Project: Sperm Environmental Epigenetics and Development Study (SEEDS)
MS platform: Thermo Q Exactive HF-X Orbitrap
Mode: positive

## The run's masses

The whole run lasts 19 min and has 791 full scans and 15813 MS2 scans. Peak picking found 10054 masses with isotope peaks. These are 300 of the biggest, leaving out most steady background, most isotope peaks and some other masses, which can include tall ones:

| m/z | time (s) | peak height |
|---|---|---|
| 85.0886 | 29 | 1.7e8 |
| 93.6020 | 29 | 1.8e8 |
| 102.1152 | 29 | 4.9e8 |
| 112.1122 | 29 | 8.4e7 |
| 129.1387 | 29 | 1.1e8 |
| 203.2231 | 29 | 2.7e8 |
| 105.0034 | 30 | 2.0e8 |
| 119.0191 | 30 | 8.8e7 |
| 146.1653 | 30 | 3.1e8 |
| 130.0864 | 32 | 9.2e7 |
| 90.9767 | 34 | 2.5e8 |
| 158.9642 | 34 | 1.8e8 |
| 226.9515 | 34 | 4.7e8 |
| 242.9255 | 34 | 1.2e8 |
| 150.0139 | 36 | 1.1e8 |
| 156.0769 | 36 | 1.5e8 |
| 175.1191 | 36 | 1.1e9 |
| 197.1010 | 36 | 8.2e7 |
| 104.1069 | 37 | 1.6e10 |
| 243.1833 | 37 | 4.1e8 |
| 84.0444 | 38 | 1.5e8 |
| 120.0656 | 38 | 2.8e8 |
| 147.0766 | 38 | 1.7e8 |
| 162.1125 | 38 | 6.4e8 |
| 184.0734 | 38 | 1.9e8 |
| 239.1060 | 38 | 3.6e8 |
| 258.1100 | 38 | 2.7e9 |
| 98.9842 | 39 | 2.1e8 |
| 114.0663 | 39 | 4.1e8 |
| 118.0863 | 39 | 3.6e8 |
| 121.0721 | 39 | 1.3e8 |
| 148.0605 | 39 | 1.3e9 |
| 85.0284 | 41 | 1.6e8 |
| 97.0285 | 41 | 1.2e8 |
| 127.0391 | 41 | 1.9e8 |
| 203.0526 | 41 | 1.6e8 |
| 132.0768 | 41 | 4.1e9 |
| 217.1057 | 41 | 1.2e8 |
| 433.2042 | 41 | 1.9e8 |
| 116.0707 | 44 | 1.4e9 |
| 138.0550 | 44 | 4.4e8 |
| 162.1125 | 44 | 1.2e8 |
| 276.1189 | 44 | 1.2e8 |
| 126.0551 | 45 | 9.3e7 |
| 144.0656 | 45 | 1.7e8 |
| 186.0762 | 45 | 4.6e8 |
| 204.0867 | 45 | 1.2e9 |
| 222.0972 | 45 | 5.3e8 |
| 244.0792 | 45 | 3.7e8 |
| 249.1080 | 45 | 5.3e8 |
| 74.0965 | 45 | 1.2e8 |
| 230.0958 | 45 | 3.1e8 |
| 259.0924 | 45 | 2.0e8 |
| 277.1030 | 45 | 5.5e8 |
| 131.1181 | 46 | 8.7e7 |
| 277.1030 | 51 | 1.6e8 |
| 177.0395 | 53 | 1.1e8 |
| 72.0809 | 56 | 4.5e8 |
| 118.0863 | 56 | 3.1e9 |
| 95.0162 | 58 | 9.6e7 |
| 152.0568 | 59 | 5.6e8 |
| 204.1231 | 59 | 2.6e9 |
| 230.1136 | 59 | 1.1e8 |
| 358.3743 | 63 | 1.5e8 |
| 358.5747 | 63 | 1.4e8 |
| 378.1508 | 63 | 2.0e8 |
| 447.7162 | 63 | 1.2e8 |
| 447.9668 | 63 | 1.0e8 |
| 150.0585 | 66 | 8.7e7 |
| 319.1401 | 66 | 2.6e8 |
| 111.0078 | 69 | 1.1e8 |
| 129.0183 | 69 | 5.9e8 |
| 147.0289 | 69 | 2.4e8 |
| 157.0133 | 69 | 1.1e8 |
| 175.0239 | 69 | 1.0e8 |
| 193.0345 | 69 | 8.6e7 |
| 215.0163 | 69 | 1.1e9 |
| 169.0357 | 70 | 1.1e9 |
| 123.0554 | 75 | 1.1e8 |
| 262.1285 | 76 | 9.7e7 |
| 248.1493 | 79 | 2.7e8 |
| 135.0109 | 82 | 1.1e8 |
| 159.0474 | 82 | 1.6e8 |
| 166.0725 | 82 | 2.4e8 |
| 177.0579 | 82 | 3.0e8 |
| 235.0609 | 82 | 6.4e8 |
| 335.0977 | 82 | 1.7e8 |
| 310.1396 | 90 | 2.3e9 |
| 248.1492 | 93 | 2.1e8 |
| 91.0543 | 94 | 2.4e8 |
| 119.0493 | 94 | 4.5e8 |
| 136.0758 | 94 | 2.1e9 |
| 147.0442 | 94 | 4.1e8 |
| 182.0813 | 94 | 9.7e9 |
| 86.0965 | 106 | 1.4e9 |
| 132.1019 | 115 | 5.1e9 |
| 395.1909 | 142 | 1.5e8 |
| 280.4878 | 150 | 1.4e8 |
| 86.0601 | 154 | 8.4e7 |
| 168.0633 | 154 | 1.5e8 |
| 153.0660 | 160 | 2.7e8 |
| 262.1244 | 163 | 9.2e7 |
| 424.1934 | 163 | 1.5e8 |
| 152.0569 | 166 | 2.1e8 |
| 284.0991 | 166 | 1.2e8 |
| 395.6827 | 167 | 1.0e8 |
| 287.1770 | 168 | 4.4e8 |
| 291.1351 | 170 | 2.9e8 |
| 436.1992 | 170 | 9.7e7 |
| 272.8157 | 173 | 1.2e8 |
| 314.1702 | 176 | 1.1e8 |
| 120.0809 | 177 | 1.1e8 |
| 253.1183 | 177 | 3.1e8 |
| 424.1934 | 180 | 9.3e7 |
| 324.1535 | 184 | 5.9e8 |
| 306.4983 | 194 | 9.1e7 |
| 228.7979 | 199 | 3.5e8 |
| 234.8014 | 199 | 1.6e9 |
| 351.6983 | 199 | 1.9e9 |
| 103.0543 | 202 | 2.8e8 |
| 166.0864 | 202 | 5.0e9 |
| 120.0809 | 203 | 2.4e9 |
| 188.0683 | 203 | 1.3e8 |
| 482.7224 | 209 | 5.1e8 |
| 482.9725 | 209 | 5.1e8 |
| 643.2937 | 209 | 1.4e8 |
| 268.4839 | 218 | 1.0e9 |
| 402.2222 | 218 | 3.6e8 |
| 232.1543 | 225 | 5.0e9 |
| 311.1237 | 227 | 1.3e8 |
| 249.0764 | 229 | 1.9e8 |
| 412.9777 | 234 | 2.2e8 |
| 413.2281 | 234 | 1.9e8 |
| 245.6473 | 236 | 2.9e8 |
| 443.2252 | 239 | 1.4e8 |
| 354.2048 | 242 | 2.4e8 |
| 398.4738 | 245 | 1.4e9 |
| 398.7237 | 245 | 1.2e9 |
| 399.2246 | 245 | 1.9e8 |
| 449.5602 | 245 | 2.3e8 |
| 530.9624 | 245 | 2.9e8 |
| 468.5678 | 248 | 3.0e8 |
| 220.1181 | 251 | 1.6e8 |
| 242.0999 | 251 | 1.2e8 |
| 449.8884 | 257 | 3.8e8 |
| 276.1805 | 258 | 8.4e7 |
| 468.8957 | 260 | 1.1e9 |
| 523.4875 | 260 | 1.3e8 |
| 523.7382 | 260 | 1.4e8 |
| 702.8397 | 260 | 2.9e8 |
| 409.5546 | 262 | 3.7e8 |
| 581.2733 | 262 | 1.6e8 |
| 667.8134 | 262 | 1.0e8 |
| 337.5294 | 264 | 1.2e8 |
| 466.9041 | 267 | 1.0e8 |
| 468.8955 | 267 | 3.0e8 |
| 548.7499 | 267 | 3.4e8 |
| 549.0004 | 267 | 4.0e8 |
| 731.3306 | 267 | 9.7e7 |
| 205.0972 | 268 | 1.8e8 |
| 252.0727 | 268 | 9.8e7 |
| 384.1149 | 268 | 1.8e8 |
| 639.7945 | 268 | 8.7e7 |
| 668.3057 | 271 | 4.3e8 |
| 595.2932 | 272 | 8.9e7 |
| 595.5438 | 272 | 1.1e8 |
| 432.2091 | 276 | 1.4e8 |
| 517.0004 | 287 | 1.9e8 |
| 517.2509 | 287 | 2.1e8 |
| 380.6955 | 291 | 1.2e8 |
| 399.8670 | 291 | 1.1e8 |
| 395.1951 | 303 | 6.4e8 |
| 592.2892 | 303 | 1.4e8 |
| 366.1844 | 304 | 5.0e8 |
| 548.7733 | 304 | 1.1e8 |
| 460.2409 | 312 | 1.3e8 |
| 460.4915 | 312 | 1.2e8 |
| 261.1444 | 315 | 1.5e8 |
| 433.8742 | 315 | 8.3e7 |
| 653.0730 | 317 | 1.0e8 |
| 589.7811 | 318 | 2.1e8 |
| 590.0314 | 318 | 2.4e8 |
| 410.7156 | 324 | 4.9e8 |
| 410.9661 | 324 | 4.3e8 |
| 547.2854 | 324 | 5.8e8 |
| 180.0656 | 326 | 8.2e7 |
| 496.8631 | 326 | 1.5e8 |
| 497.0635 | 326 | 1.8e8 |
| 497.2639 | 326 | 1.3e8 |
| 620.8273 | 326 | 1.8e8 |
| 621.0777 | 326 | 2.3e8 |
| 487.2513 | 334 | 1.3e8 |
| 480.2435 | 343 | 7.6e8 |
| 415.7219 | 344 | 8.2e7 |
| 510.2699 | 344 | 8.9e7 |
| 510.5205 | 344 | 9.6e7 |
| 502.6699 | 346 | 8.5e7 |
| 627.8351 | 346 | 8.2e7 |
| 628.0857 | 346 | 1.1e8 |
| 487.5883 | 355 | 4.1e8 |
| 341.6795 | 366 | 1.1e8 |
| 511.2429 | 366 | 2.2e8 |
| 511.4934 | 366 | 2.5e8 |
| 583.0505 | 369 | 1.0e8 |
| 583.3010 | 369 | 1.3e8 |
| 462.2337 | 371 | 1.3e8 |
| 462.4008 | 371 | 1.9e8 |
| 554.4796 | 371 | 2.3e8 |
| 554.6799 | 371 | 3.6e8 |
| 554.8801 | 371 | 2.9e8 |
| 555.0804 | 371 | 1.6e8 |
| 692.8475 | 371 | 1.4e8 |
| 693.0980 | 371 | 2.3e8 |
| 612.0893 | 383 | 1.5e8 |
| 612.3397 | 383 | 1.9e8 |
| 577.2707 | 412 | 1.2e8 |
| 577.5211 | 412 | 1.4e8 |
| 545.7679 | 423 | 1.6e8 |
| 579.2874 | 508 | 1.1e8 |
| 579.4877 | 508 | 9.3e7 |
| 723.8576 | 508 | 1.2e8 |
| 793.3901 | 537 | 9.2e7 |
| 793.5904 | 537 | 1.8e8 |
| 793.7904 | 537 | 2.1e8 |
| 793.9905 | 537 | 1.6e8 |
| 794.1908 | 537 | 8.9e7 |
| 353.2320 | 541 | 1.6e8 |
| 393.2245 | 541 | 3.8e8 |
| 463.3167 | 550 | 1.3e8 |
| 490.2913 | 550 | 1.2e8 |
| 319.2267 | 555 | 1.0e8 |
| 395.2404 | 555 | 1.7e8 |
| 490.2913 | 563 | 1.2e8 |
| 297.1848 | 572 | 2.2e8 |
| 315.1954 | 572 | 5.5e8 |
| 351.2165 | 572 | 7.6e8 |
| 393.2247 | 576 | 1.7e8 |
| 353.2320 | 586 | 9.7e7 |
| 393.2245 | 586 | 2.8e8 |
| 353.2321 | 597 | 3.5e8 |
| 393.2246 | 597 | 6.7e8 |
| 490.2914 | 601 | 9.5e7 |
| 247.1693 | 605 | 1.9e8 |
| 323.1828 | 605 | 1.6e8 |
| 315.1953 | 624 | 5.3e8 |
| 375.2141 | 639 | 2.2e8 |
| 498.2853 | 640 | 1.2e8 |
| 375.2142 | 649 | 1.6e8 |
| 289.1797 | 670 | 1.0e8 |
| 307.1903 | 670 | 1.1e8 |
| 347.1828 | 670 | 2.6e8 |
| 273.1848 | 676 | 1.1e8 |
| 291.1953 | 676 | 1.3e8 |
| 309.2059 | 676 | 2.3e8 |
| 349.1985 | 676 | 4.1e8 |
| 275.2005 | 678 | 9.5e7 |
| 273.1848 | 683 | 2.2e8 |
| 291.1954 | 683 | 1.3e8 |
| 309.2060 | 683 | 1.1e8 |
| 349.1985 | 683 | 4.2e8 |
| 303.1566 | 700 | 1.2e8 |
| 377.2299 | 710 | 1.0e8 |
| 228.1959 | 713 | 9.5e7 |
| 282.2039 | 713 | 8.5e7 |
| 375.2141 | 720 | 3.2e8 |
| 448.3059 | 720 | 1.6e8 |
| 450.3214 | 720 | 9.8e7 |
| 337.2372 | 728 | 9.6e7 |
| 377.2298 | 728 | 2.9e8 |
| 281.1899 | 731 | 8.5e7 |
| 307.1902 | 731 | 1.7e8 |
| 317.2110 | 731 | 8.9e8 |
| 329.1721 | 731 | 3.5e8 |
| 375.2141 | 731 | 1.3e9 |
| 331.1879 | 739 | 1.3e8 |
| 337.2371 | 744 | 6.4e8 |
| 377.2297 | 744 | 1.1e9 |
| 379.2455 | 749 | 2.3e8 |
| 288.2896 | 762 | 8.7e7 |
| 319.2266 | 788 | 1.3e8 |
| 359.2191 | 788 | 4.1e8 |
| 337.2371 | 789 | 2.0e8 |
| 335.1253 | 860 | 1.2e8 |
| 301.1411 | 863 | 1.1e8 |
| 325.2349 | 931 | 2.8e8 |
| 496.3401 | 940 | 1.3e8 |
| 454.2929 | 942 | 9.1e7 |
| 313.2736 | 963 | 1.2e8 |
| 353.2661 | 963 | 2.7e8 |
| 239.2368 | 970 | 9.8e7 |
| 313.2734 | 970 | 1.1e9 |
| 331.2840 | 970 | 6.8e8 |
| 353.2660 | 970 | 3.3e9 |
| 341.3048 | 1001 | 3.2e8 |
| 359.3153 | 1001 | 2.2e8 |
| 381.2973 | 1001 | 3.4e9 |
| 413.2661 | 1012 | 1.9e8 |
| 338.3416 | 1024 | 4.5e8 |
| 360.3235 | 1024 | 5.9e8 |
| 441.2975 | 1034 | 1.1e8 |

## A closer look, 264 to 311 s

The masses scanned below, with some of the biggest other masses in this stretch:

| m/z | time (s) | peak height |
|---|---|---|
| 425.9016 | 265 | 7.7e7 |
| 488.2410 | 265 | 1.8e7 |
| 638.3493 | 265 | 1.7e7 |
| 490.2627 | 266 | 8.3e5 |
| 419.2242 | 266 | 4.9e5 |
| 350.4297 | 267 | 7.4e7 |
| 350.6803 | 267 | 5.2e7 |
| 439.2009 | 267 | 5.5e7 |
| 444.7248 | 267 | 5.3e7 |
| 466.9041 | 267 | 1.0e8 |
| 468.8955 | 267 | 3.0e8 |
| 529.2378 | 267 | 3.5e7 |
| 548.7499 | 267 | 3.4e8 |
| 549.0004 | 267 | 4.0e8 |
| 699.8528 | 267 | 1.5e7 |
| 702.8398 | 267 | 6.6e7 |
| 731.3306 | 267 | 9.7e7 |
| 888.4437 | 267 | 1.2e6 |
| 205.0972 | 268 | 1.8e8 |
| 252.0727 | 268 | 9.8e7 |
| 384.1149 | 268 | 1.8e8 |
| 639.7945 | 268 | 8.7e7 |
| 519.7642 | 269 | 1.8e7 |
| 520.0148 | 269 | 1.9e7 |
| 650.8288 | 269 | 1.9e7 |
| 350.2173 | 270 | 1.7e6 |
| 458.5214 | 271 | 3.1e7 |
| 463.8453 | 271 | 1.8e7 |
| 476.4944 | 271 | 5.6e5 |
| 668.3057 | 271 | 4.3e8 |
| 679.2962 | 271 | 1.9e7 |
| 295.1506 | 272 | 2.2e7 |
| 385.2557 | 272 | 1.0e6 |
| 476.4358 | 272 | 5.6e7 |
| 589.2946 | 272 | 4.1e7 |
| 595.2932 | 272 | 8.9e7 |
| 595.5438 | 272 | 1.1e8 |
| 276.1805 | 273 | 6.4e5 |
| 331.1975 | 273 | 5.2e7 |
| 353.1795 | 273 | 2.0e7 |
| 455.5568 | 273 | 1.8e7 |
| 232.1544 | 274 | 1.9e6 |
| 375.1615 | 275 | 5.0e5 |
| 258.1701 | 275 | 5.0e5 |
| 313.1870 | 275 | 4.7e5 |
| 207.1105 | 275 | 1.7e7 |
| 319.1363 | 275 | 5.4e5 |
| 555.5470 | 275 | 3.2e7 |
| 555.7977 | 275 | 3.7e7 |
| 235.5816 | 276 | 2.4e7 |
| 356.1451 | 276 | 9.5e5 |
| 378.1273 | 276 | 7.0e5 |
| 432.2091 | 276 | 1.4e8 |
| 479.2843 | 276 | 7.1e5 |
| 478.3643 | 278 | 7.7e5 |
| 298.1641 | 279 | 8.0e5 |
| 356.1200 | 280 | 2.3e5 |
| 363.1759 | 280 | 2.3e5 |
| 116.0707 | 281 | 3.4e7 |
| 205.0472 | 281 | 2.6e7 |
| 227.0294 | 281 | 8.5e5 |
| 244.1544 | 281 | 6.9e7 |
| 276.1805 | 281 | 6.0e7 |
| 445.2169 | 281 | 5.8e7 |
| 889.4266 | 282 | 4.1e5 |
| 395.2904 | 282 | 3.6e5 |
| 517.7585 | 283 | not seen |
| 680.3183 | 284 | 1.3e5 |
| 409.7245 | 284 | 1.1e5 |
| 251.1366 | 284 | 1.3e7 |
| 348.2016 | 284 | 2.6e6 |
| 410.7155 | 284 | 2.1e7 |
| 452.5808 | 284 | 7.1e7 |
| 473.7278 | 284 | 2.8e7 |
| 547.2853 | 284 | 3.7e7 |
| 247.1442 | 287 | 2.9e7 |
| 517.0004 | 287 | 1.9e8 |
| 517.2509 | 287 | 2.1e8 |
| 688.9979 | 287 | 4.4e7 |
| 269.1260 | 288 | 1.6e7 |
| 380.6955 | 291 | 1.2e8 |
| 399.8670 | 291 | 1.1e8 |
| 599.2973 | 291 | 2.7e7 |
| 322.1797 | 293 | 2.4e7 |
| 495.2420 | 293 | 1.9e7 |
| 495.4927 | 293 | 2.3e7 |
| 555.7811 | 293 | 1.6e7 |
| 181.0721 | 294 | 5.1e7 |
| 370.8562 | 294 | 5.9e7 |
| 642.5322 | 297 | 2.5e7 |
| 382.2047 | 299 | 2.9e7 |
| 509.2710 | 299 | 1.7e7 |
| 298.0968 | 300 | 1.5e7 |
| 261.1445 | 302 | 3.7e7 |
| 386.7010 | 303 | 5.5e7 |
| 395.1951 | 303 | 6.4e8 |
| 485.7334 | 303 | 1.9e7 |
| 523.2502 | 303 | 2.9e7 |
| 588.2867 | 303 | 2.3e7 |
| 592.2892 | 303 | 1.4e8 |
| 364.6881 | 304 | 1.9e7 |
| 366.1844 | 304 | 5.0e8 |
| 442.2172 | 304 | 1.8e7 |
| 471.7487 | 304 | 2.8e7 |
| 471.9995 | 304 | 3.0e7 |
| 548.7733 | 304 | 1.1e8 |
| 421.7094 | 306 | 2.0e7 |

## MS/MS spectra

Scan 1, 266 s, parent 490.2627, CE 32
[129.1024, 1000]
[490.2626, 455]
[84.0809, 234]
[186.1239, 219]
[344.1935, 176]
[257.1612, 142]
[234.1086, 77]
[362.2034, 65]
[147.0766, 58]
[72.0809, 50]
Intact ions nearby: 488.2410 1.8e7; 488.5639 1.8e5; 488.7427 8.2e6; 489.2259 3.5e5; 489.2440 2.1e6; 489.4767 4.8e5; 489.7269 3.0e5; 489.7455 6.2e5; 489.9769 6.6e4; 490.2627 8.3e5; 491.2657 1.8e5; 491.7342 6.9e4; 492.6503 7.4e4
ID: C19H36N7O8+; most likely C19H35N7O8 as [M+H]+. No structure assigned. Likely class: Polypeptides.
Peak formulas, by exact mass: m/z 72.0809 C4H10N+; m/z 84.0809 C5H10N+; m/z 129.1024 C6H13N2O+; m/z 147.0766 C5H11N2O3+; m/z 186.1239 C8H16N3O2+; m/z 234.1086 C8H16N3O5+; m/z 257.1612 C11H21N4O3+; m/z 344.1935 C14H26N5O5+; m/z 362.2034 C14H28N5O6+; m/z 490.2626 C19H36N7O8+ precursor

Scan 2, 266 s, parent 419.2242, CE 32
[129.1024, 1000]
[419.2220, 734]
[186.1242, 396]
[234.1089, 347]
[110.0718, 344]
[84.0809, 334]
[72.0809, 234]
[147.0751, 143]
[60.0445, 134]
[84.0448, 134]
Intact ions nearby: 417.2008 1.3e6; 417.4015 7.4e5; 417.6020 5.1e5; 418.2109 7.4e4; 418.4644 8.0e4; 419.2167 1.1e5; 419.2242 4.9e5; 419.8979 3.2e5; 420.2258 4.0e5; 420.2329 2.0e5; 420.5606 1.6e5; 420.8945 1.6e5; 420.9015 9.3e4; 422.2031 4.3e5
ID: Low-mass fragments fit 129.1024 C6H13N2O+, 110.0718 C5H8N3+, 84.0809 C5H10N+, 84.0448 C4H6NO+, 72.0809 C4H10N+, 60.0445 C2H6NO+. Possible markers: 110.0718 (histidine immonium), 84.0809 (lysine or pipecolate immonium). No confident formula. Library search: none.

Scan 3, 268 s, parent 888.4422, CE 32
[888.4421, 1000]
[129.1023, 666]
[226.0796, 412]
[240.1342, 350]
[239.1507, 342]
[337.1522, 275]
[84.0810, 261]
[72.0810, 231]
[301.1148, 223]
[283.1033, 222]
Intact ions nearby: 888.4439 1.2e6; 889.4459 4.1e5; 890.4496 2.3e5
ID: Low-mass fragments fit 129.1023 C6H13N2O+, 84.0810 C5H10N+, 72.0810 C4H10N+. Possible markers: 84.0810 (lysine or pipecolate immonium). No confident formula. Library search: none.

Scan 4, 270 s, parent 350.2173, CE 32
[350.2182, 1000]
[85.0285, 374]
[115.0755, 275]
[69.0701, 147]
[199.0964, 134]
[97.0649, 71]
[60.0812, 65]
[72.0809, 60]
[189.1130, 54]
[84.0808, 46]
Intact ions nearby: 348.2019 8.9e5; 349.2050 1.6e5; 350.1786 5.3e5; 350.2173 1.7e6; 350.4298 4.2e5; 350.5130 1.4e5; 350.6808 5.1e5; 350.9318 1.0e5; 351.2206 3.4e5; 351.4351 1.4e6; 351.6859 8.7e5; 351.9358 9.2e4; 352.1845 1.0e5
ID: Formula candidates: C16H32NO7+, score 0.77. Under C16H32NO7+: assigned product ions: 189.1130 C9H17O4+, 115.0755 C6H11O2+, 97.0649 C6H9O+, 85.0285 C4H5O2+, 69.0701 C5H9+. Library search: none. The spectrum may be mixed.

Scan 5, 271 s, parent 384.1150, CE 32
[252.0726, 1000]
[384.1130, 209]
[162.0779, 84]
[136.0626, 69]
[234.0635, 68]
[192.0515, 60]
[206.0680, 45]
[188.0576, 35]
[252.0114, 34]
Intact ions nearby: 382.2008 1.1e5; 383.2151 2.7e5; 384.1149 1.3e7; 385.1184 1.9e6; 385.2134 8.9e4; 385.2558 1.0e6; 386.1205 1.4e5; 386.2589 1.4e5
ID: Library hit: S-N6-succinyladenosine; C14H17N5O8; [M+H]+; O=C(O)CC(Nc1ncnc2c1ncn2C1OC(CO)C(O)C1O)C(=O)O. Belongs to Nucleosides, nucleotides, and analogues / Purine nucleosides.
Peak formulas, by exact mass: m/z 136.0626 C5H6N5+ protonated adenine; m/z 162.0779 C7H8N5+; m/z 188.0576 C8H6N5O+; m/z 206.0680 C8H8N5O2+; m/z 252.0726 C9H10N5O4+ (*n1cnc2c(NC(CC(=O)O)C(=O)O)ncnc21); m/z 384.1130 C14H18N5O8+ precursor

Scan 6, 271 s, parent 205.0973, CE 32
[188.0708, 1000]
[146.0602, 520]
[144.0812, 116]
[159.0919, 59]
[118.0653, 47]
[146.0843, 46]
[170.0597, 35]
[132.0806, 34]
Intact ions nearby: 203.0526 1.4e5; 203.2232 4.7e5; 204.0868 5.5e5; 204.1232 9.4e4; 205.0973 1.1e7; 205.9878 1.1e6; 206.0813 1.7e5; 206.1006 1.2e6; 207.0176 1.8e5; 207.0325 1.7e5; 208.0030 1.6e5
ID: C11H12N2O2, seen as [M+H]+. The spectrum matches Tryptophan, c1ccc2c(CC(N)C(=O)O)c[nH]c2c1 (MSI level 2). The spectrum does not separate it from O=C(O)CNCc1c[nH]c2ccccc12. (Organoheterocyclic compounds / Indoles and derivatives).
Peak formulas, by exact mass: m/z 118.0653 C8H8N+ loss of C3H5NO2; m/z 132.0806 C9H10N+ loss of C2H3NO2; m/z 144.0812 C10H10N+ loss of CH3NO2; m/z 146.0602 C9H8NO+ loss of C2H5NO; m/z 159.0919 C10H11N2+ loss of CH2O2; m/z 170.0597 C11H8NO+ loss of H2O + NH3; m/z 188.0708 C11H10NO2+ loss of NH3

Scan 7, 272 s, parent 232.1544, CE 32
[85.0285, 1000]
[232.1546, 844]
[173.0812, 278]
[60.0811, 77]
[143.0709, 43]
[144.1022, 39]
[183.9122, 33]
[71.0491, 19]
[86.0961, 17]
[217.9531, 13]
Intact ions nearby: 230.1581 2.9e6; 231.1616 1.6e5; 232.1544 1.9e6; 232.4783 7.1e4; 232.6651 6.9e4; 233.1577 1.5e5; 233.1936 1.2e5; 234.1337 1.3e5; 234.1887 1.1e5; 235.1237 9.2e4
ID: C11H22NO4, seen as [M]+: CAR 4:0. (acylcarnitine).
Peak formulas, by exact mass: m/z 60.0811 C3H10N+; m/z 71.0491 C4H7O+; m/z 85.0285 C4H5O2+; m/z 144.1022 C7H14NO2+ loss of C4H8O2; m/z 173.0812 C8H13O4+ loss of C3H9N; m/z 232.1546 C11H22NO4+ precursor

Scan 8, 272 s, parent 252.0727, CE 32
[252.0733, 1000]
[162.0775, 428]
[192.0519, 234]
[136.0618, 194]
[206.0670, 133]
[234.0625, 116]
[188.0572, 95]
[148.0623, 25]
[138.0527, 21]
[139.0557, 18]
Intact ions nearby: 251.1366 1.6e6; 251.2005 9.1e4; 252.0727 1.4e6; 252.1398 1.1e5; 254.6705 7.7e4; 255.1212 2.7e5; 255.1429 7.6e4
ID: Comes out with scan 5, which has this ion among its fragments, so it may be a piece broken off in the ion source. Going by this scan only: Ion formula C9H10N5O4+; adduct and structure open. Likely class: Carboxylic acids and derivatives.
Peak formulas, by exact mass: m/z 136.0618 C5H6N5+; m/z 148.0623 C6H6N5+; m/z 162.0775 C7H8N5+ loss of C2H2O4; m/z 188.0572 C8H6N5O+ loss of CH2O2 + H2O; m/z 192.0519 C7H6N5O2+ loss of C2H4O2; m/z 206.0670 C8H8N5O2+ loss of CH2O2; m/z 234.0625 C9H8N5O3+ loss of H2O; m/z 252.0733 C9H10N5O4+ precursor

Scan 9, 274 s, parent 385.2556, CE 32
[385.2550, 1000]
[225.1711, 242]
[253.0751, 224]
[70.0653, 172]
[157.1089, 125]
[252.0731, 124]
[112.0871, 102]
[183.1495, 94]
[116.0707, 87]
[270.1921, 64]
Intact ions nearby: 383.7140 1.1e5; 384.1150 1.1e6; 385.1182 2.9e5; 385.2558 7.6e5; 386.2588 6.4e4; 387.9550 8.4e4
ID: C17H33N6O4+; most likely C17H32N6O4 as [M+H]+. No structure assigned. Likely class: Carboxylic acids and derivatives.
Chance of each structure for C17H32N6O4 [M+H]+: Arg-Ile-Pro, CCC(C)C(NC(=O)C(N)CCCN=C(N)N)C(=O)N1CCCC1C(=O)O 0.11; not listed 0.89
Peak formulas, by exact mass: m/z 70.0653 C4H8N+; m/z 112.0871 C5H10N3+; m/z 116.0707 C5H10NO2+; m/z 157.1089 C6H13N4O+; m/z 183.1495 C10H19N2O+; m/z 225.1711 C11H21N4O+; m/z 270.1921 C12H24N5O2+; m/z 385.2550 C17H33N6O4+ precursor

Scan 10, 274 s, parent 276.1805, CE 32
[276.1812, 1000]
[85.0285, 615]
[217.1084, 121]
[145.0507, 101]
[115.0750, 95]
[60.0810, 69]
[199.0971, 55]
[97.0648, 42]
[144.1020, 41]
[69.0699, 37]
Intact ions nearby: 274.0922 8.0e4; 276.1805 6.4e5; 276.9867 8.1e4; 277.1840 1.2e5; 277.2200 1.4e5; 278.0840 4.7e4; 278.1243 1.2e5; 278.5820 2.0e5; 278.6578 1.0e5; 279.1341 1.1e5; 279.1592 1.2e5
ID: acylcarnitine; CAR 6:0;O; C13H25NO5; [M+H]+.
Peak formulas, by exact mass: m/z 60.0810 C3H10N+; m/z 69.0699 C5H9+; m/z 85.0285 C4H5O2+; m/z 97.0648 C6H9O+; m/z 115.0750 C6H11O2+; m/z 144.1020 C7H14NO2+; m/z 145.0507 C6H9O4+; m/z 199.0971 C10H15O4+; m/z 276.1812 C13H26NO5+ precursor

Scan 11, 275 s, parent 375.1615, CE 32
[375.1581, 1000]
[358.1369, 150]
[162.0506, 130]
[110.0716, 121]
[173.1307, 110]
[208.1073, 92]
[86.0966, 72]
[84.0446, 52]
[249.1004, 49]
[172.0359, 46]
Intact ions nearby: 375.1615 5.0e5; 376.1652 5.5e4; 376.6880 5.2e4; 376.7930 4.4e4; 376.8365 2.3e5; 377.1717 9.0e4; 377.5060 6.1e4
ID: Low-mass fragments fit 110.0716 C5H8N3+, 86.0966 C5H12N+, 84.0446 C4H6NO+. Possible markers: 110.0716 (histidine immonium), 86.0966 (leucine or isoleucine immonium), 84.0446 (glutamate or glutamine fragment). No confident formula. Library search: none.

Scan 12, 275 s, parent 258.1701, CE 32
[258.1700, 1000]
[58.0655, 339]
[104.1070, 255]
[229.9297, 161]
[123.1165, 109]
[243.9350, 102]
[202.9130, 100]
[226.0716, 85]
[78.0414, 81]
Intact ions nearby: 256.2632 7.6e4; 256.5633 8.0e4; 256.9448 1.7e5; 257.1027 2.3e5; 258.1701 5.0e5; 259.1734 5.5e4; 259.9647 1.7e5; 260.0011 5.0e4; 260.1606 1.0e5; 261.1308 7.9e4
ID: Ion formula probably C13H24NO4+.
Chance of each structure for C13H23NO4 [M+H]+: 4-oxo-4-(2,2,6,6-tetramethylpiperidin-4-yl)oxybutanoic acid, CC1(C)CC(OC(=O)CCC(=O)O)CC(C)(C)N1 0.12; not listed 0.88
Peak formulas, by exact mass: m/z 58.0655 C3H8N+; m/z 104.1070 C5H14NO+; m/z 123.1165 C9H15+; m/z 258.1700 C13H24NO4+ precursor

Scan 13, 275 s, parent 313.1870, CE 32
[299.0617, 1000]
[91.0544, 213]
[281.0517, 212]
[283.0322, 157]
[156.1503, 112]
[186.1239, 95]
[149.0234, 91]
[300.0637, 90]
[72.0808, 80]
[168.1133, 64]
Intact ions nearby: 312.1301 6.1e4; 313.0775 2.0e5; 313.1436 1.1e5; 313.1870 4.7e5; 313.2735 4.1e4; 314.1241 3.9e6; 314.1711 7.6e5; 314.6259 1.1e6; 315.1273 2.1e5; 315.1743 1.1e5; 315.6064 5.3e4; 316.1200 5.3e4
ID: Low-mass fragments fit 168.1133 C8H14N3O+, 91.0544 C7H7+, 72.0808 C4H10N+. Possible markers: 91.0544 (benzyl or tropylium). No confident formula. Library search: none.

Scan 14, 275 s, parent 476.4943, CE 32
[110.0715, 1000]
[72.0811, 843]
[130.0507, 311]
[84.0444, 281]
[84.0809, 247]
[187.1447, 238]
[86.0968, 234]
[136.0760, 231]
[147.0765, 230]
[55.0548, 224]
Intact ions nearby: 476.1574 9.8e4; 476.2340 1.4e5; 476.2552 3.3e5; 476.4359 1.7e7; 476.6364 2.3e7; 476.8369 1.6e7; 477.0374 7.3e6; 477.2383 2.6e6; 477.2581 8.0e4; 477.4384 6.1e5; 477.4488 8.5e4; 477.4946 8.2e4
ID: Low-mass fragments fit 147.0765 C5H11N2O3+, 136.0760 C8H10NO+, 110.0715 C5H8N3+, 86.0968 C5H12N+, 84.0809 C5H10N+, 84.0444 C4H6NO+, 72.0811 C4H10N+, 55.0548 C4H7+. Possible markers: 136.0760 (tyrosine immonium), 110.0715 (histidine immonium), 86.0968 (leucine or isoleucine immonium). No confident formula. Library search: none. The spectrum may be mixed.

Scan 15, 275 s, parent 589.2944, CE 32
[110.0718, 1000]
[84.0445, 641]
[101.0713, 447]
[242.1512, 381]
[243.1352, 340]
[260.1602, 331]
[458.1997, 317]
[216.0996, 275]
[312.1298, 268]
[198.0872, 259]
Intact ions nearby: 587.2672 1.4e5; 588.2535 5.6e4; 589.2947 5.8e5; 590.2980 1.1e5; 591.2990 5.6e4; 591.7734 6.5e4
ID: C23H41N8O10+; most likely C23H40N8O10 as [M+H]+. No structure assigned.
Peak formulas, by exact mass: m/z 84.0445 C4H6NO+; m/z 101.0713 C4H9N2O+; m/z 110.0718 C5H8N3+; m/z 198.0872 C8H12N3O3+; m/z 216.0996 C9H10N7+; m/z 243.1352 C12H15N6+; m/z 260.1602 C11H22N3O4+; m/z 458.1997 C17H28N7O8+

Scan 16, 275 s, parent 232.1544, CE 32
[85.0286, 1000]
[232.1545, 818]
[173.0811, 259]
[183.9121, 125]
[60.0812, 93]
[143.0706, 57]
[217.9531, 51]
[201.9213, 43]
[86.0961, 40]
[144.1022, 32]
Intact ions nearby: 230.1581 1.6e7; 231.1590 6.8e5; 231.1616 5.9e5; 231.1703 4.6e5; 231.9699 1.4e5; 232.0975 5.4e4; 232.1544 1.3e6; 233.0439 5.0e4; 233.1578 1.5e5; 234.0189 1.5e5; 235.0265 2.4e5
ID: Level 3: CAR 4:0 | C11H21NO4 | [M+H]+.
Peak formulas, by exact mass: m/z 60.0812 C3H10N+; m/z 85.0286 C4H5O2+; m/z 86.0961 C5H12N+; m/z 143.0706 C7H11O3+ loss of C4H11NO; m/z 173.0811 C8H13O4+ loss of C3H9N; m/z 232.1545 C11H22NO4+ precursor

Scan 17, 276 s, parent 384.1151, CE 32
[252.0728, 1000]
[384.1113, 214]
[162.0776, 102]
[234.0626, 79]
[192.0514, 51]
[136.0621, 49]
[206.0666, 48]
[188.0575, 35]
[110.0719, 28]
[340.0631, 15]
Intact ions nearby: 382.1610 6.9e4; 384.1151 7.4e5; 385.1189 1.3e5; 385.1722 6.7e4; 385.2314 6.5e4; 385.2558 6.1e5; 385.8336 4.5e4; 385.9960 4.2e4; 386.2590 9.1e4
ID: C14H17N5O8, seen as [M+H]+. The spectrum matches S-N6-succinyladenosine, O=C(O)CC(Nc1ncnc2c1ncn2C1OC(CO)C(O)C1O)C(=O)O (MSI level 2). Class: Purine nucleosides.
Peak formulas, by exact mass: m/z 136.0621 C5H6N5+ protonated adenine; m/z 162.0776 C7H8N5+; m/z 188.0575 C8H6N5O+; m/z 234.0626 C9H8N5O3+; m/z 252.0728 C9H10N5O4+ (*n1cnc2c(NC(CC(=O)O)C(=O)O)ncnc21); m/z 384.1113 C14H18N5O8+ precursor

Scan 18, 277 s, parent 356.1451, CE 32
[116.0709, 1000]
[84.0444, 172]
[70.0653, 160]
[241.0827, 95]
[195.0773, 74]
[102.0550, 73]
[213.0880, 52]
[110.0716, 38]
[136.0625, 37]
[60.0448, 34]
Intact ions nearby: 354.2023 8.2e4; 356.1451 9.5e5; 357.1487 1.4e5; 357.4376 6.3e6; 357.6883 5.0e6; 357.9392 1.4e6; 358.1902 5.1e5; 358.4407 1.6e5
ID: C15H22N3O7+; most likely C15H21N3O7 as [M+H]+. No structure assigned.
Chance of each structure: Glu-Glu-Pro, NC(CCC(=O)O)C(=O)NC(CCC(=O)O)C(=O)N1CCCC1C(=O)O as [M+H-H2O]+ 0.18; O=C(O)CCC(NC(=O)C1CCC(=O)N1)C(=O)N1CCCC1C(=O)O as [M+H]+ (in silico) 0.13; not listed 0.69
Peak formulas, by exact mass: m/z 70.0653 C4H8N+; m/z 84.0444 C4H6NO+; m/z 102.0550 C4H8NO2+; m/z 116.0709 C5H10NO2+; m/z 195.0773 C9H11N2O3+; m/z 213.0880 C9H13N2O4+; m/z 241.0827 C10H13N2O5+

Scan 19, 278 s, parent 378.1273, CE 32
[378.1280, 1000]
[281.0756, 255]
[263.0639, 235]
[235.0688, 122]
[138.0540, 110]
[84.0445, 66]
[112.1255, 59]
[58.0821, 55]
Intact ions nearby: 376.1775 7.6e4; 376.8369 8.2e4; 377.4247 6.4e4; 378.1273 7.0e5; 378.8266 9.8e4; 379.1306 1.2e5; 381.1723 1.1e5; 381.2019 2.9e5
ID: Comes out with scan 18, and together they fit one molecule, C15H21N3O7, as [M+H]+ there and [M+Na]+ here. The ion is then C15H21N3NaO7+.
Chance of each structure for C15H21N3O7 [M+Na]+: O=C(O)CCC(NC(=O)C1CCC(=O)N1)C(=O)N1CCCC1C(=O)O (in silico) 0.20; not listed 0.80
Peak formulas, by exact mass: m/z 84.0445 C4H6NO+; m/z 235.0688 C9H12N2NaO4+; m/z 263.0639 C10H12N2NaO5+; m/z 281.0756 C10H14N2NaO6+ loss of C5H7NO; m/z 378.1280 C15H21N3NaO7+ precursor

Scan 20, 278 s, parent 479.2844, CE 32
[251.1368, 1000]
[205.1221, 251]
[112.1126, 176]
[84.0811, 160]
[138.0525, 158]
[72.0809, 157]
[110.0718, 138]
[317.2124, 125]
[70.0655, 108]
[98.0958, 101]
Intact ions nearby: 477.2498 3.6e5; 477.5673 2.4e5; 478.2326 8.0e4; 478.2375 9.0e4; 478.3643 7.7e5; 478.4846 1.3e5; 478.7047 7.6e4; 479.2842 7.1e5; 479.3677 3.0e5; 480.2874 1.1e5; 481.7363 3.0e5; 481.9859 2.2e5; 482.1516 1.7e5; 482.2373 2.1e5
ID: Ion formula C22H40N4NaO6+; adduct and structure open. A better scan would help confirm this.
Peak formulas, by exact mass: m/z 70.0655 C4H8N+; m/z 72.0809 C4H10N+; m/z 84.0811 C5H10N+; m/z 98.0958 C6H12N+; m/z 110.0718 C5H8N3+; m/z 112.1126 C7H14N+; m/z 138.0525 C5H9NNaO2+; m/z 205.1221 C13H17O2+; m/z 251.1368 C11H20N2NaO3+; m/z 317.2124 C20H29O3+

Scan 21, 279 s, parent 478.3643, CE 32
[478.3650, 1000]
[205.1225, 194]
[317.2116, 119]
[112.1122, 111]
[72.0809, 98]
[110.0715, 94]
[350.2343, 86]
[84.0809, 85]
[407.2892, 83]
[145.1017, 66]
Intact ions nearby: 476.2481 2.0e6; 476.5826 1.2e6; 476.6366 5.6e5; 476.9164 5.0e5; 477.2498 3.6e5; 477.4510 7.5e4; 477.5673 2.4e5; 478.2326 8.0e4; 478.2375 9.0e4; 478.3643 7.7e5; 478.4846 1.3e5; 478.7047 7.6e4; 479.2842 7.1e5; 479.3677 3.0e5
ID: C27H48N3O4+ fits the precursor's mass; [M+H]+ of C27H47N3O4. Structure not assigned.
Peak formulas, by exact mass: m/z 72.0809 C4H10N+; m/z 84.0809 C5H10N+; m/z 110.0715 C5H8N3+; m/z 112.1122 C7H14N+; m/z 145.1017 C11H13+; m/z 205.1225 C13H17O2+; m/z 317.2116 C20H29O3+; m/z 350.2343 C20H32NO4+; m/z 478.3650 C27H48N3O4+ precursor

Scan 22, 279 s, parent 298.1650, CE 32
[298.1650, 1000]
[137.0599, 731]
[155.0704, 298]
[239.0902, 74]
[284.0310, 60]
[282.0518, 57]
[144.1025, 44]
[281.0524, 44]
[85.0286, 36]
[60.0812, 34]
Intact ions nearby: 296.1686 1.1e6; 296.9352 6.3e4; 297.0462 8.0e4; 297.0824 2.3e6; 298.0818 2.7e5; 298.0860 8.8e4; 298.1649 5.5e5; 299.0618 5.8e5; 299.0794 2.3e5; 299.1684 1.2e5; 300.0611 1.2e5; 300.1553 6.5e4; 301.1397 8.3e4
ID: Ion formula C15H24NO5+; adduct and structure open.
Peak formulas, by exact mass: m/z 60.0812 C3H10N+; m/z 85.0286 C4H5O2+; m/z 137.0599 C8H9O2+; m/z 144.1025 C7H14NO2+; m/z 155.0704 C8H11O3+; m/z 298.1650 C15H24NO5+ precursor

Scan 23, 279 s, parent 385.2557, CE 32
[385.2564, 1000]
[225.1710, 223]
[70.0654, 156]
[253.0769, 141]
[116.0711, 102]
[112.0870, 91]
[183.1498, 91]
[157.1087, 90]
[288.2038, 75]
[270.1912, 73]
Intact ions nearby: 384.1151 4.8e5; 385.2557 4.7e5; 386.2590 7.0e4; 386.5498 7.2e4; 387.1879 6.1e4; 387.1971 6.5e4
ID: C17H33N6O4+; most likely C17H32N6O4 as [M+H]+. No structure assigned. Likely class: Carboxylic acids and derivatives.
Chance of each structure for C17H32N6O4 [M+H]+: Arg-Ile-Pro, CCC(C)C(NC(=O)C(N)CCCN=C(N)N)C(=O)N1CCCC1C(=O)O 0.11; not listed 0.89
Peak formulas, by exact mass: m/z 70.0654 C4H8N+; m/z 112.0870 C5H10N3+; m/z 116.0711 C5H10NO2+; m/z 157.1087 C6H13N4O+; m/z 183.1498 C10H19N2O+; m/z 225.1710 C11H21N4O+; m/z 288.2038 C12H26N5O3+ loss of C5H7NO; m/z 385.2564 C17H33N6O4+ precursor

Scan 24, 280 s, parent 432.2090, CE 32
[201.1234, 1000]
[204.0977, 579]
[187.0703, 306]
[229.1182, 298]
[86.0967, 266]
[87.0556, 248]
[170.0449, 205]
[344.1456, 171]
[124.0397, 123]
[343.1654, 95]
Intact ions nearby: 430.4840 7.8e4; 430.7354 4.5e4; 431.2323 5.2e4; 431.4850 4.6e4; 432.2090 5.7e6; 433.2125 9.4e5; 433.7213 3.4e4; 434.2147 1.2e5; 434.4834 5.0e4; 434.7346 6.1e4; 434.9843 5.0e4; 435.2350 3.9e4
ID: C17H30N5O8+; most likely C17H29N5O8 as [M+H]+. No structure assigned. Likely class: Polypeptides.
Peak formulas, by exact mass: m/z 86.0967 C5H12N+; m/z 87.0556 C3H7N2O+; m/z 124.0397 C6H6NO2+; m/z 170.0449 C7H8NO4+; m/z 187.0703 C5H9N5O3+•; m/z 201.1234 C9H17N2O3+; m/z 204.0977 C7H14N3O4+; m/z 229.1182 C10H17N2O4+; m/z 344.1456 C14H22N3O7+ loss of C3H8N2O

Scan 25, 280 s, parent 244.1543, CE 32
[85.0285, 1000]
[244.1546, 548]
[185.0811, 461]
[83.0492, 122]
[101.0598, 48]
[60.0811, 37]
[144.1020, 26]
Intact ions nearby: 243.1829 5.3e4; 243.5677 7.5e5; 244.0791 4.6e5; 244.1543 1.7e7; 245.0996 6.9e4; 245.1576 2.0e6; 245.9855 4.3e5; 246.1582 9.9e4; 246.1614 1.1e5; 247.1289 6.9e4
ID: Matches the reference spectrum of CAR 5:1: C12H22NO4, ion [M]+.
Peak formulas, by exact mass: m/z 60.0811 C3H10N+; m/z 83.0492 C5H7O+; m/z 85.0285 C4H5O2+; m/z 101.0598 C5H9O2+; m/z 144.1020 C7H14NO2+; m/z 185.0811 C9H13O4+ loss of C3H9N; m/z 244.1546 C12H22NO4+ precursor

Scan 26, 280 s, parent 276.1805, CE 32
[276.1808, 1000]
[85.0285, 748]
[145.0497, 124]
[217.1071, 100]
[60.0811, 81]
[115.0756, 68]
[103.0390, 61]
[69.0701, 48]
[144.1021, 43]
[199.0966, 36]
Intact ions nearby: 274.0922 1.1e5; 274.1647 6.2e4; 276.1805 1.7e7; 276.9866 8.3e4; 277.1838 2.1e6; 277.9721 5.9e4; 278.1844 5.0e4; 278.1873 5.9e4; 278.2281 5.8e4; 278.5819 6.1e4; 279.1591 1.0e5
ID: [M+H]+ of CAR 6:0;O, C13H25NO5 (rule-based lipid annotation).
Peak formulas, by exact mass: m/z 60.0811 C3H10N+; m/z 69.0701 C5H9+; m/z 85.0285 C4H5O2+; m/z 103.0390 C4H7O3+; m/z 115.0756 C6H11O2+; m/z 144.1021 C7H14NO2+; m/z 145.0497 C6H9O4+; m/z 199.0966 C10H15O4+; m/z 217.1071 C10H17O5+ loss of C3H9N; m/z 276.1808 C13H26NO5+ precursor

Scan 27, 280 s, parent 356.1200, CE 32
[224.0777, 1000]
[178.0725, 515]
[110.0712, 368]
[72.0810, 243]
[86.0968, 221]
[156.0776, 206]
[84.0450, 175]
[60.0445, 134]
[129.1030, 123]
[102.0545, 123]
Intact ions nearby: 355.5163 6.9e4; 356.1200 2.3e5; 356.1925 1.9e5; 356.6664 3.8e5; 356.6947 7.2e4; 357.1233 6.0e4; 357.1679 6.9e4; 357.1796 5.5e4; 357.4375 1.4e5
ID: C13H18N5O7+; most likely C13H17N5O7 as [M+H]+. No structure assigned. The spectrum may be mixed.
Chance of each structure for C13H17N5O7 [M+H]+: CC(Nc1nc(O)c2ncn(C3OC(CO)C(O)C3O)c2n1)C(=O)O 0.30; CC(C(=O)O)C12N=CN(C3OC(CO)C(O)C3O)C1=NC(=N)NC2=O 0.04; not listed 0.66
Peak formulas, by exact mass: m/z 60.0445 C2H6NO+; m/z 72.0810 C4H10N+; m/z 84.0450 C4H6NO+; m/z 86.0968 C5H12N+; m/z 102.0545 C4H8NO2+; m/z 110.0712 C5H8N3+; m/z 129.1030 C6H13N2O+; m/z 156.0776 C6H10N3O2+; m/z 178.0725 C7H8N5O+; m/z 224.0777 C8H10N5O3+

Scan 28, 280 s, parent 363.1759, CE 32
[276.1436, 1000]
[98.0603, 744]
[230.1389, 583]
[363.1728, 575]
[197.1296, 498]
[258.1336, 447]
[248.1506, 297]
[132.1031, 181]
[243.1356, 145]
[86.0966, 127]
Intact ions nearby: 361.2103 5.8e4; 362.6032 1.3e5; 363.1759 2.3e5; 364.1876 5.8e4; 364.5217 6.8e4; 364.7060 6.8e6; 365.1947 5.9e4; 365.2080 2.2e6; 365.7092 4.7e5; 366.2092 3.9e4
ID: Low-mass fragments fit 98.0603 C5H8NO+, 86.0966 C5H12N+. Formula candidates: C15H27N2O8+, score 0.23. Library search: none.

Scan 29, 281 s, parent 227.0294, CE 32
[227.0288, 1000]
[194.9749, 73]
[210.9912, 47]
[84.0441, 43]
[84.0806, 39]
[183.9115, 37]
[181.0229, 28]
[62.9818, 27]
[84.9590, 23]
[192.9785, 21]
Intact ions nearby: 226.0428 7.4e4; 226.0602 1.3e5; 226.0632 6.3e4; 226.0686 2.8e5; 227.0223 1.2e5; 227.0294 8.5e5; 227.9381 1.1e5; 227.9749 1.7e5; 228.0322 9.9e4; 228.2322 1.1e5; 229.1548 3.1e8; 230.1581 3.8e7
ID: Precursor loses CH2O2 to 181.0229. Low-mass fragments fit 84.0441 C4H6NO+. Possible markers: 84.0441 (glutamate or glutamine fragment). No confident formula. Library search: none.

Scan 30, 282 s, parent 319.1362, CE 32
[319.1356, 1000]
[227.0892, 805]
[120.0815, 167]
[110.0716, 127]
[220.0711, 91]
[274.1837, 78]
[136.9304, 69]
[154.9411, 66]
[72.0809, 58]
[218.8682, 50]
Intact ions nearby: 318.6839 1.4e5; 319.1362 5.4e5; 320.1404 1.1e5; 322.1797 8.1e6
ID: Low-mass fragments fit 110.0716 C5H8N3+, 72.0809 C4H10N+. Possible markers: 110.0716 (histidine immonium). No confident formula. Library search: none.

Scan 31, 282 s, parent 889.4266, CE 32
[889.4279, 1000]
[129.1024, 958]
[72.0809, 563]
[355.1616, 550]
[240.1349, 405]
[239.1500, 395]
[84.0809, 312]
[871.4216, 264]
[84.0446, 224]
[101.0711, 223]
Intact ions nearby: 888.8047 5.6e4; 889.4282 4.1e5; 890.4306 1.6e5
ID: C36H61N10O16+; most likely C36H60N10O16 as [M+H]+. No structure assigned. Likely class: Carboxylic acids and derivatives.
Peak formulas, by exact mass: m/z 72.0809 C4H10N+; m/z 84.0446 C4H6NO+; m/z 84.0809 C5H10N+; m/z 101.0711 C4H9N2O+; m/z 129.1024 C6H13N2O+; m/z 240.1349 C11H18N3O3+; m/z 889.4279 C36H61N10O16+ precursor

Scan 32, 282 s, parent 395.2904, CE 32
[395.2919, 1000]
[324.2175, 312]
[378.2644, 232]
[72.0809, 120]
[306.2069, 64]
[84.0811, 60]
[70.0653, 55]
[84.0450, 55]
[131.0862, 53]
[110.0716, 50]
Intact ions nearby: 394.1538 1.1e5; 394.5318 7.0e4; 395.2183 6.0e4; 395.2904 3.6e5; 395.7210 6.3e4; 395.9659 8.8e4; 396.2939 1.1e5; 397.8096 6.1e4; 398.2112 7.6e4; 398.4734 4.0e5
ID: Ion formula probably C22H39N2O4+.
Peak formulas, by exact mass: m/z 70.0653 C4H8N+; m/z 72.0809 C4H10N+; m/z 84.0450 C4H6NO+; m/z 84.0811 C5H10N+; m/z 131.0862 C10H11+; m/z 306.2069 C18H28NO3+ loss of C4H11NO; m/z 324.2175 C18H30NO4+ loss of C4H9N; m/z 378.2644 C22H36NO4+ loss of NH3; m/z 395.2919 C22H39N2O4+ precursor

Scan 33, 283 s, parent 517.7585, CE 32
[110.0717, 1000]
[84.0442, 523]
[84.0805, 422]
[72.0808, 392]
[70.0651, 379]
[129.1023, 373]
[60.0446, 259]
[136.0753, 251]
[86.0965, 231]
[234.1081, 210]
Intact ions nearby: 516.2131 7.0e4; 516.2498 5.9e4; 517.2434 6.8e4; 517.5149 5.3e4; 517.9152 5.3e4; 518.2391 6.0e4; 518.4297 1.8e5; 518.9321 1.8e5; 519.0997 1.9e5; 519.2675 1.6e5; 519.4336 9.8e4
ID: Low-mass fragments fit 129.1023 C6H13N2O+, 110.0717 C5H8N3+, 86.0965 C5H12N+, 84.0805 C5H10N+, 84.0442 C4H6NO+, 72.0808 C4H10N+, 70.0651 C4H8N+, 60.0446 C2H6NO+. Possible markers: 110.0717 (histidine immonium), 86.0965 (leucine or isoleucine immonium), 84.0805 (lysine or pipecolate immonium). No confident formula. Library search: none.

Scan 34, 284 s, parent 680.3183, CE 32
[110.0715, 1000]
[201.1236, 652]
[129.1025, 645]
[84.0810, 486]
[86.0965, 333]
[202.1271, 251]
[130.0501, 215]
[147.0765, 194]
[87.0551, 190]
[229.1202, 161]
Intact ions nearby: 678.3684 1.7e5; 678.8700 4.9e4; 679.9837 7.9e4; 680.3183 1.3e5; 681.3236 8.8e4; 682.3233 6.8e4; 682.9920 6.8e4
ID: Low-mass fragments fit 147.0765 C5H11N2O3+, 130.0501 C5H8NO3+, 129.1025 C6H13N2O+, 110.0715 C5H8N3+, 87.0551 C3H7N2O+, 86.0965 C5H12N+, 84.0810 C5H10N+. Possible markers: 110.0715 (histidine immonium), 86.0965 (leucine or isoleucine immonium), 84.0810 (lysine or pipecolate immonium). No confident formula. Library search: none.

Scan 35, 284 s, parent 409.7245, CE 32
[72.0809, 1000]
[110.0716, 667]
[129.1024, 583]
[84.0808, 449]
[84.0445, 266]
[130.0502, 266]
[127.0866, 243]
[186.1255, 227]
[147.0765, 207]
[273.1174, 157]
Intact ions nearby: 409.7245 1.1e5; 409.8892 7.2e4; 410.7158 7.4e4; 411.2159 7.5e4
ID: Low-mass fragments fit 147.0765 C5H11N2O3+, 130.0502 C5H8NO3+, 129.1024 C6H13N2O+, 127.0866 C6H11N2O+, 110.0716 C5H8N3+, 84.0808 C5H10N+, 84.0445 C4H6NO+, 72.0809 C4H10N+. Possible markers: 110.0716 (histidine immonium), 84.0808 (lysine or pipecolate immonium), 84.0445 (glutamate or glutamine fragment). No confident formula. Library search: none.

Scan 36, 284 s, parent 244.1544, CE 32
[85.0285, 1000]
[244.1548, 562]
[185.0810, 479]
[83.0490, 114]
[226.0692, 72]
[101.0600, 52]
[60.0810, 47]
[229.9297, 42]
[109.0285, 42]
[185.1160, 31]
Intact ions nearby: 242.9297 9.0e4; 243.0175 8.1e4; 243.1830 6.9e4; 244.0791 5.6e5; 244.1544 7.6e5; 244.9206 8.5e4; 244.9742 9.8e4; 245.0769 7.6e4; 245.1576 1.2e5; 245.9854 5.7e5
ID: [M]+ of CAR 5:1, C12H22NO4; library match, given at the level the spectrum supports.
Peak formulas, by exact mass: m/z 60.0810 C3H10N+; m/z 83.0490 C5H7O+; m/z 85.0285 C4H5O2+; m/z 101.0600 C5H9O2+; m/z 185.0810 C9H13O4+ loss of C3H9N; m/z 244.1548 C12H22NO4+ precursor

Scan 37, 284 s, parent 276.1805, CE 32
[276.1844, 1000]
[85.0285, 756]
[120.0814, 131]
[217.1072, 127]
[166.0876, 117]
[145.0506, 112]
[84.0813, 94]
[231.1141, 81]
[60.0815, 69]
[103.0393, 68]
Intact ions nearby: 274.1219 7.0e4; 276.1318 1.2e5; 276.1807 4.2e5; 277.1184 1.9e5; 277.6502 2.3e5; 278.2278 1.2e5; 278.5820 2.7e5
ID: Fragments are those of a acylcarnitine. Mass fits CAR 6:0;O, C13H25NO5, as [M+H]+.
Peak formulas, by exact mass: m/z 60.0815 C3H10N+; m/z 84.0813 C5H10N+; m/z 85.0285 C4H5O2+; m/z 103.0393 C4H7O3+; m/z 120.0814 C8H10N+; m/z 145.0506 C6H9O4+; m/z 217.1072 C10H17O5+ loss of C3H9N

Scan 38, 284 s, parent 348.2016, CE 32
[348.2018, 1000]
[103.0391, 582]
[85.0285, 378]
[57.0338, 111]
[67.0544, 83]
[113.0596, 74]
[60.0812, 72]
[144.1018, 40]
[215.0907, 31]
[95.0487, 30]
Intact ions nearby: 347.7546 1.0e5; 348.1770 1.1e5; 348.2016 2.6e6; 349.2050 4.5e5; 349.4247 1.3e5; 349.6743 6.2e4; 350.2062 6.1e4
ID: Ion formula C16H30NO7+; adduct and structure open.
Peak formulas, by exact mass: m/z 57.0338 C3H5O+; m/z 60.0812 C3H10N+; m/z 67.0544 C5H7+; m/z 85.0285 C4H5O2+; m/z 95.0487 C6H7O+; m/z 103.0391 C4H7O3+; m/z 113.0596 C6H9O2+; m/z 144.1018 C7H14NO2+; m/z 215.0907 C10H15O5+; m/z 348.2018 C16H30NO7+ precursor

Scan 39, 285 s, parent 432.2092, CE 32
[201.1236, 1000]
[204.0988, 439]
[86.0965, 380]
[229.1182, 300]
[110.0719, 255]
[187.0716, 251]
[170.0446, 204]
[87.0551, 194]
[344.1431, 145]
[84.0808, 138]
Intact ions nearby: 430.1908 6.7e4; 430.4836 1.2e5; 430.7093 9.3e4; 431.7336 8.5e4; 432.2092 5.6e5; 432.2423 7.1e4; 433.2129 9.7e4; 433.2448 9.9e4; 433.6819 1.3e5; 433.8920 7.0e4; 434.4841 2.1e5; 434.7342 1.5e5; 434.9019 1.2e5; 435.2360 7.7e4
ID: C17H30N5O8+; most likely C17H29N5O8 as [M+H]+. No structure assigned. Likely class: Polypeptides.
Peak formulas, by exact mass: m/z 84.0808 C5H10N+; m/z 86.0965 C5H12N+; m/z 87.0551 C3H7N2O+; m/z 110.0719 C5H8N3+; m/z 170.0446 C7H8NO4+; m/z 187.0716 C7H11N2O4+; m/z 201.1236 C9H17N2O3+; m/z 204.0988 C7H14N3O4+; m/z 229.1182 C10H17N2O4+

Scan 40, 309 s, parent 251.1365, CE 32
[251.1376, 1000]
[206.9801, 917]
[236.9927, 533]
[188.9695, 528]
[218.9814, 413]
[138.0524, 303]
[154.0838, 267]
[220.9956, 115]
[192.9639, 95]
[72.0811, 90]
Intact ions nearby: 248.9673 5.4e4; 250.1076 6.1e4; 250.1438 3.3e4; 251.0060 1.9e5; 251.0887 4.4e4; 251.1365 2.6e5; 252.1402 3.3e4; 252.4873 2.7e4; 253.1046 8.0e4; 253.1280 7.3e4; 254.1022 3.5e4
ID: Ion formula C11H20N2NaO3+; adduct and structure open. A better scan would help confirm this. Some main peaks are unassigned, so the spectrum may be mixed.

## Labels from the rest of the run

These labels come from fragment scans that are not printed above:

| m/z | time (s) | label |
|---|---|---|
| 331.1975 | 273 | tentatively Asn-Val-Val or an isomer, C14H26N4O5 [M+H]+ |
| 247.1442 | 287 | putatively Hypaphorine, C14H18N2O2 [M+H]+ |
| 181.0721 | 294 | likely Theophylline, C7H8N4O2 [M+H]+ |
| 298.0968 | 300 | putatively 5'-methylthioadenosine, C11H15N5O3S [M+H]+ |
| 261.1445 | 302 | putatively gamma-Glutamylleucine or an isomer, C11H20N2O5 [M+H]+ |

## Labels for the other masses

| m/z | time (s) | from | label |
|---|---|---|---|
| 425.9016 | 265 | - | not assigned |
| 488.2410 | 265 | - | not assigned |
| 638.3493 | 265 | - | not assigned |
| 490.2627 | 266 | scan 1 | probably C19H35N7O8 [M+H]+ |
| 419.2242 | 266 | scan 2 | not assigned |
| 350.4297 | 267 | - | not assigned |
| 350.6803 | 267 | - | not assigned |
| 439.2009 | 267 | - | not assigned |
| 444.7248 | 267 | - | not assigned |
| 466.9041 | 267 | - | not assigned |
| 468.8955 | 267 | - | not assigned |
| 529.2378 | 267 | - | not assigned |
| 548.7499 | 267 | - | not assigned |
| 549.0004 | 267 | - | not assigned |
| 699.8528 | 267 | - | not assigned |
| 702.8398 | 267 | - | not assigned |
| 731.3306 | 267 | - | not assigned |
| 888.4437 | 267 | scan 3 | not assigned |
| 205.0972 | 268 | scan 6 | putatively Tryptophan or an isomer, C11H12N2O2 [M+H]+ |
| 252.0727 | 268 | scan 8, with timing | C9H10N5O4+, probably an in-source fragment of the molecule that gives 384.1149 (putatively S-N6-succinyladenosine) |
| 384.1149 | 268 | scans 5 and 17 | putatively S-N6-succinyladenosine, C14H17N5O8 [M+H]+ |
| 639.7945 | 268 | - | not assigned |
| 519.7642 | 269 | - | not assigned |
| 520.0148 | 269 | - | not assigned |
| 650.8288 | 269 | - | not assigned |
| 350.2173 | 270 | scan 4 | not assigned |
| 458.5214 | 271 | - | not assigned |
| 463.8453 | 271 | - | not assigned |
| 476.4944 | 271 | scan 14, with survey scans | probably an isotope peak of 476.1583 |
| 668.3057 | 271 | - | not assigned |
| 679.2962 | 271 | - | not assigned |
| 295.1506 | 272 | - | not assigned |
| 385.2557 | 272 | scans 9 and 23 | probably C17H32N6O4 [M+H]+ |
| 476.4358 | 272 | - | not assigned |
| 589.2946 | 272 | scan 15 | probably C23H40N8O10 [M+H]+ |
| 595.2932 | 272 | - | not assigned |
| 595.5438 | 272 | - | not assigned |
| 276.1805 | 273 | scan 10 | CAR 6:0;O, C13H25NO5 [M+H]+ |
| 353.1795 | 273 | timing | probably [M+Na]+ of the molecule that gives 331.1975 (tentatively Asn-Val-Val or an isomer) |
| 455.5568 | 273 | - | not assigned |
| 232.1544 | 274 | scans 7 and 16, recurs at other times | putatively CAR 4:0, C11H22NO4 [M]+ (perhaps background, or a peak's tail) |
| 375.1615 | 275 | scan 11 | not assigned |
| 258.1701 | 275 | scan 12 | tentatively C13H24NO4+ |
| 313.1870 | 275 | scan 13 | not assigned |
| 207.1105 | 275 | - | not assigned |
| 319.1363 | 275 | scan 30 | not assigned |
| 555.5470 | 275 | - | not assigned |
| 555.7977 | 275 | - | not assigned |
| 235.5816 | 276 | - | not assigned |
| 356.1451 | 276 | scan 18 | probably C15H21N3O7 [M+H]+ |
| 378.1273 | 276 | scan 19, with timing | probably [M+Na]+ of the molecule that gives 356.1451 (C15H21N3O7) |
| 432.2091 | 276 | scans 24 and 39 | probably C17H29N5O8 [M+H]+ |
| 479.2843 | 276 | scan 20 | probably C22H40N4NaO6+ |
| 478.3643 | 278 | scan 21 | probably C27H47N3O4 [M+H]+ |
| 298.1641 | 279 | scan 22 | C15H24NO5+ |
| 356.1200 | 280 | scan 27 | probably C13H17N5O7 [M+H]+ (the spectrum may be mixed) |
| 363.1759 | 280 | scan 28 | not assigned |
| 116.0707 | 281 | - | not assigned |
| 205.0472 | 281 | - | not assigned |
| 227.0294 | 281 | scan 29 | not assigned |
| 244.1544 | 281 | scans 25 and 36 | putatively CAR 5:1, C12H22NO4 [M]+ |
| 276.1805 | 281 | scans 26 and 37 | CAR 6:0;O, C13H25NO5 [M+H]+ |
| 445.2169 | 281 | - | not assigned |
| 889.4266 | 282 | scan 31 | probably C36H60N10O16 [M+H]+ |
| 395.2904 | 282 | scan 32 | tentatively C22H39N2O4+ |
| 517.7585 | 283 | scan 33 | not assigned |
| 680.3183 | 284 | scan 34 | not assigned |
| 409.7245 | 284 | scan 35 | not assigned |
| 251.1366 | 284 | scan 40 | probably C11H20N2NaO3+ (the spectrum may be mixed) |
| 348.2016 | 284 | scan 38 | C16H30NO7+ |
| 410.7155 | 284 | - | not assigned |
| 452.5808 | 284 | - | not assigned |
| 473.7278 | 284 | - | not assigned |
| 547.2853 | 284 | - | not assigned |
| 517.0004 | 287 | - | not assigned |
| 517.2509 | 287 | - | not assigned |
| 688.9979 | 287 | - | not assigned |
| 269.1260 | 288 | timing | probably [M+Na]+ of the molecule that gives 247.1442 (putatively Hypaphorine) |
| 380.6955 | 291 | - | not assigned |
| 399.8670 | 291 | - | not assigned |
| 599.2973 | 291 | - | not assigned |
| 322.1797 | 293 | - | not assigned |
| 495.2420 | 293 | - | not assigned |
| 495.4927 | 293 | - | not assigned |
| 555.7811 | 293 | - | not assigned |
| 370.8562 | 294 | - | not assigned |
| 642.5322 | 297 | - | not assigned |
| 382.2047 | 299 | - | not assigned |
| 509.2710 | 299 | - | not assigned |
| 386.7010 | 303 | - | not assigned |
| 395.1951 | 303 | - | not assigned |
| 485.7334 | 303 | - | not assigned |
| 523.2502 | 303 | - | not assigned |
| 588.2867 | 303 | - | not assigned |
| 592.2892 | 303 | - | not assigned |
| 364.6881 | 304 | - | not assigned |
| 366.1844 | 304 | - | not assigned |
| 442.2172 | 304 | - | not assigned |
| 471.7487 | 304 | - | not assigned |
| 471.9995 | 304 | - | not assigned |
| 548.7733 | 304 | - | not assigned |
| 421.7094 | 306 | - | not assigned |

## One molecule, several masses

- At 268 s, 2 masses probably come from one molecule, putatively S-N6-succinyladenosine (C14H17N5O8): 384.1149 [M+H]+ and 252.0727 fragment.
- At 273 s, 2 masses probably come from one molecule, tentatively Asn-Val-Val or an isomer (C14H26N4O5): 331.1975 [M+H]+ and 353.1795 [M+Na]+.
- At 276 s, 2 masses probably come from one molecule, C15H21N3O7: 356.1451 [M+H]+ and 378.1273 [M+Na]+.
- At 287 s, 2 masses probably come from one molecule, putatively Hypaphorine (C14H18N2O2): 247.1442 [M+H]+ and 269.1260 [M+Na]+.